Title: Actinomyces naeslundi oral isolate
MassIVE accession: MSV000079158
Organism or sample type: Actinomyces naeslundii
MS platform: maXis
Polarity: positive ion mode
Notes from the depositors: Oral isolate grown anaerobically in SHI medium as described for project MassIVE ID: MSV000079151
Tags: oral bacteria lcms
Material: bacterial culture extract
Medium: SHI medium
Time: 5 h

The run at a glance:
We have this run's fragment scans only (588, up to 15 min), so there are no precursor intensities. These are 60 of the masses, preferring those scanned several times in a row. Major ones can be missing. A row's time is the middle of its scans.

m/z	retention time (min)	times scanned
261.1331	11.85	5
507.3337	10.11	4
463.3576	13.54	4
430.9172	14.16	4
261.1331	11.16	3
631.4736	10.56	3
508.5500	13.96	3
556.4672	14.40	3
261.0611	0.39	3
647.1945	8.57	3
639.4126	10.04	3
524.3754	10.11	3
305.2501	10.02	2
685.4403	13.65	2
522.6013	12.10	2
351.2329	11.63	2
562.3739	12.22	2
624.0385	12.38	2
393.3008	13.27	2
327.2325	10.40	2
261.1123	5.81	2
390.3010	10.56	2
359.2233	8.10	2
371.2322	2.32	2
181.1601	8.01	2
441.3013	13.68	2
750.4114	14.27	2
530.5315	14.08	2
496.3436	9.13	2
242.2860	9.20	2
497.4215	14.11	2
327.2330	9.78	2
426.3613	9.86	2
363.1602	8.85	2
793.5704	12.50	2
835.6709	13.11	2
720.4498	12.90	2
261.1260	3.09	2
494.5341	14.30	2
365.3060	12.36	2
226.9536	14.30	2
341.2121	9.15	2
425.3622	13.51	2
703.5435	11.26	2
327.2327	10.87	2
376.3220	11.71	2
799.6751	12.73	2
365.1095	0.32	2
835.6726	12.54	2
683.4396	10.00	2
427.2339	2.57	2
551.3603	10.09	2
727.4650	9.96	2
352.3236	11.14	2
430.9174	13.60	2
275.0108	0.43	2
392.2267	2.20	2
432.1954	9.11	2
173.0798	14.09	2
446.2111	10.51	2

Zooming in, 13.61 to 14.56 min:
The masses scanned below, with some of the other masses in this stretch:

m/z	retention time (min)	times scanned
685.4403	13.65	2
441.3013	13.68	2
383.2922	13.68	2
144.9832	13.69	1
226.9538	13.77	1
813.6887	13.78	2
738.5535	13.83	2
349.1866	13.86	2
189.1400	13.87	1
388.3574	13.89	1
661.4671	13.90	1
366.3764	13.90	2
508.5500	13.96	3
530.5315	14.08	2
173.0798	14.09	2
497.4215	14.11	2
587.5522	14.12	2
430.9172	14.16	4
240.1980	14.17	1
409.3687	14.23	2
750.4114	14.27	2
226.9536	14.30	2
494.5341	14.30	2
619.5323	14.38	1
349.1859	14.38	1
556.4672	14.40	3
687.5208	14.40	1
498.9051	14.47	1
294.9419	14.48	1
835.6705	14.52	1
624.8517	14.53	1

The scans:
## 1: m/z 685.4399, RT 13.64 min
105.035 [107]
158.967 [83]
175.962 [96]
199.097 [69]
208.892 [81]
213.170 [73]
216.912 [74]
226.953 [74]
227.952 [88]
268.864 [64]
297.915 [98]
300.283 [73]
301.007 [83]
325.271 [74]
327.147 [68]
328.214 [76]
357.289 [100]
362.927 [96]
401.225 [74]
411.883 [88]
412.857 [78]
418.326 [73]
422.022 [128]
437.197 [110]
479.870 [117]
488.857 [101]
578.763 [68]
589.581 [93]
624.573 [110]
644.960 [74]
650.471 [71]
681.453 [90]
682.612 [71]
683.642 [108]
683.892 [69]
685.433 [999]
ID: Ion formula C42H63NaO4P+; adduct and structure open. Another ion of the same compound would help confirm this.

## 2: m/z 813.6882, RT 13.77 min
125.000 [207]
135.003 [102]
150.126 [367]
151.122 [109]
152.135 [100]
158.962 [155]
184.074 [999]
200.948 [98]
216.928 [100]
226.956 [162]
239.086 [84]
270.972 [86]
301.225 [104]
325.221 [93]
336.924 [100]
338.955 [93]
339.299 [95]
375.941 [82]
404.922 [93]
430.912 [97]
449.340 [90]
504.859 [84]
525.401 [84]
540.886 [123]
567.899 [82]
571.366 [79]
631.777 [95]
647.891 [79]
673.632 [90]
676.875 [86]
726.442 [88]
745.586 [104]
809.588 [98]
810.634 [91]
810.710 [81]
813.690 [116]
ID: Best ion formula, uncertain: C47H94N2O6P+.
Annotated peaks: 813.690 = C47H94N2O6P+ precursor | 525.401 = C26H58N2O6P+ | 339.299 = C20H39N2O2+ | 301.225 = C19H29N2O+ | 151.122 = C9H15N2+ | 150.126 = C10H16N+ | 125.000 = C2H6O4P+

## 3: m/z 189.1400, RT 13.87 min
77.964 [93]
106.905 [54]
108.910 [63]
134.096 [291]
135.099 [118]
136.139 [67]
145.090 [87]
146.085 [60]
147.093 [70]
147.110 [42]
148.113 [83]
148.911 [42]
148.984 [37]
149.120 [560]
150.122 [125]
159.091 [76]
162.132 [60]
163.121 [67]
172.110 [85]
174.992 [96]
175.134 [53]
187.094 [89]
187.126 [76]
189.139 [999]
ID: Ion formula C12H17N2+; adduct and structure open. This scan alone may not settle the call.

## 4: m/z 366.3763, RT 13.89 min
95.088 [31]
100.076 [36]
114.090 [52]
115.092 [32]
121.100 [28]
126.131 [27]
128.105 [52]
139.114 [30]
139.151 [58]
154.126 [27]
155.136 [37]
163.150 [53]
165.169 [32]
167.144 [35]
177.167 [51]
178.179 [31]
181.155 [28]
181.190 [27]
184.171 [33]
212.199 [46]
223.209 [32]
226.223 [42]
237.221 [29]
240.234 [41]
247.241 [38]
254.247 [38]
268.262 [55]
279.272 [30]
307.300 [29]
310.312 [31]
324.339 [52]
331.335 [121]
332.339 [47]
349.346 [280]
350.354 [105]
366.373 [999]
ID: Likely the lipid FA 24:1 amide (C24H47NO, [M+H]+).

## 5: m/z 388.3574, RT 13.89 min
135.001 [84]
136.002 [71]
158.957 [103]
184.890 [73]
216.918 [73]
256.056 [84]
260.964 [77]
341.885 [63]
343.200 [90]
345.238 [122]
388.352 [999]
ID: Comes out with scan 4, and together they fit one molecule, C24H47NO, as [M+H]+ there and [M+Na]+ here. The ion is then C24H47NNaO+.

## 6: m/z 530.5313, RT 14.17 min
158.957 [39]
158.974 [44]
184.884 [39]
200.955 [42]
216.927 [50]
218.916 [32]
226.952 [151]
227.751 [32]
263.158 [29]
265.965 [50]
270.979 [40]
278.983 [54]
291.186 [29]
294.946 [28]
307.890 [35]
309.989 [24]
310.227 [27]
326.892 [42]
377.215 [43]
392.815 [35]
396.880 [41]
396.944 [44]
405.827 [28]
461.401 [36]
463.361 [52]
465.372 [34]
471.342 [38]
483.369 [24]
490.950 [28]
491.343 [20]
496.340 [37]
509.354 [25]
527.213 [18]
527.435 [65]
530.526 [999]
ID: Best ion formula, uncertain: C34H69NNaO+. Another ion of the same compound would help confirm this.

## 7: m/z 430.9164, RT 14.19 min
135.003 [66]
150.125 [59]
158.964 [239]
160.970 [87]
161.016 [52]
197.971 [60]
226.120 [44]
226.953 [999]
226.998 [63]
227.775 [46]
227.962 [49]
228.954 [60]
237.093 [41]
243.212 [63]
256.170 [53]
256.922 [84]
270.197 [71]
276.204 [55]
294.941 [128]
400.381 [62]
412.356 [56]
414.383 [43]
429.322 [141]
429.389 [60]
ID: Reads as salt cluster ion. This scan alone may not settle the call.

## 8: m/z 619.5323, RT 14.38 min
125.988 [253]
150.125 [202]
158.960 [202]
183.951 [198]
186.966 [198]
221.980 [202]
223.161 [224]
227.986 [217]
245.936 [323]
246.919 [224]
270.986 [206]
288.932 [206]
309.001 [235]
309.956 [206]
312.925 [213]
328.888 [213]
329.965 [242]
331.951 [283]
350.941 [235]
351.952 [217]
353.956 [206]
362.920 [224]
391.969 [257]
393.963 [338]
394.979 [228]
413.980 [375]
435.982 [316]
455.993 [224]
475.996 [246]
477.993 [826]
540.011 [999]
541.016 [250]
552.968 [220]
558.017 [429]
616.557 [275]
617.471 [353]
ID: Reads as inorganic or metal-containing ion.

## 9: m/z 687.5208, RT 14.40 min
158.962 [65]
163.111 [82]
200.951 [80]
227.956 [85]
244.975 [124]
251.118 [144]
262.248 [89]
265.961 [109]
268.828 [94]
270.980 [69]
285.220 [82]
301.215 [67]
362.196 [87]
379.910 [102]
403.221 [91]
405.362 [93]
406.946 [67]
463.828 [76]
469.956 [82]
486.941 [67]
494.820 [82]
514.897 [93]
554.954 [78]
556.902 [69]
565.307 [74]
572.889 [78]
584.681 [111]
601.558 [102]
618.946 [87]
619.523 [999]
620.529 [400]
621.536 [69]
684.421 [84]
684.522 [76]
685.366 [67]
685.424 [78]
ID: Reads as inorganic or metal-containing ion.

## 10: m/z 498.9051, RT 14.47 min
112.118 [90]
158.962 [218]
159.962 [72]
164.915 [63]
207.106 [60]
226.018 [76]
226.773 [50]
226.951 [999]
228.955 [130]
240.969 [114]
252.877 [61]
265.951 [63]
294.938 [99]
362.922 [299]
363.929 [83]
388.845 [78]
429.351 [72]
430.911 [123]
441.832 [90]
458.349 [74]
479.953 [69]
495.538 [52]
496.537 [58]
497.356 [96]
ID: Reads as salt cluster ion.

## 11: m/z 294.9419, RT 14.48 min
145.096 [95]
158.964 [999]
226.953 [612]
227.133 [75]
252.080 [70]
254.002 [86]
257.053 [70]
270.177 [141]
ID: Reads as salt cluster ion. This scan alone may not settle the call.

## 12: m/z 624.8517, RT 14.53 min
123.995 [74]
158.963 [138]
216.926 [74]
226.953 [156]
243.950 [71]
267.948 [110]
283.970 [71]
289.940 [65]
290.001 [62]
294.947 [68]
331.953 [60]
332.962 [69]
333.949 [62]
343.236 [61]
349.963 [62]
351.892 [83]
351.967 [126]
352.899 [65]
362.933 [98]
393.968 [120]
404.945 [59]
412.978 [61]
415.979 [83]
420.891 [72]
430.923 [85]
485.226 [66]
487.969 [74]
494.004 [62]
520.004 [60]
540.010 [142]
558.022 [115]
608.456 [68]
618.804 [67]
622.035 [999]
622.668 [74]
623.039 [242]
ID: Reads as inorganic or metal-containing ion.

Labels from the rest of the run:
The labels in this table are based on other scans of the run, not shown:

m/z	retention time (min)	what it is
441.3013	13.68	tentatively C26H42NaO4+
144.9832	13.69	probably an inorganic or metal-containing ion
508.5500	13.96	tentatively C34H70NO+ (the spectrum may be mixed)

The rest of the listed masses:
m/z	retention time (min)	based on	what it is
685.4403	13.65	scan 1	probably C42H63NaO4P+
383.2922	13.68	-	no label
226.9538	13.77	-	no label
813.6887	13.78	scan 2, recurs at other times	tentatively C47H94N2O6P+ (perhaps background, or a peak's tail)
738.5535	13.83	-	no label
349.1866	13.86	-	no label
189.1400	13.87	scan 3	probably C12H17N2+
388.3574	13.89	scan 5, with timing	probably [M+Na]+ of the molecule that gives 366.3764 (likely FA 24:1 amide), usually a lab contaminant
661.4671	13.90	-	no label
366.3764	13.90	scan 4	likely FA 24:1 amide, C24H47NO [M+H]+, usually a lab contaminant
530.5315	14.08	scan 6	tentatively C34H69NNaO+
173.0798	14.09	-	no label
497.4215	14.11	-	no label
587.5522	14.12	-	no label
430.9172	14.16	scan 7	probably a salt cluster ion
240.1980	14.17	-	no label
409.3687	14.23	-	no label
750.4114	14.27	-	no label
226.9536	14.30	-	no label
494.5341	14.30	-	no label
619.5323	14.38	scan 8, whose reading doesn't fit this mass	no label
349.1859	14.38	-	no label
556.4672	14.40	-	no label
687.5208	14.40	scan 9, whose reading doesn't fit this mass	no label
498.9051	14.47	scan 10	probably a salt cluster ion
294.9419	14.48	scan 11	probably a salt cluster ion
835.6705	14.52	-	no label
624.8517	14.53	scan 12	probably an inorganic or metal-containing ion

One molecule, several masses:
- At 13.90 min, 2 masses probably come from one molecule, likely FA 24:1 amide (C24H47NO), usually a lab contaminant: 366.3764 [M+H]+ and 388.3574 [M+Na]+.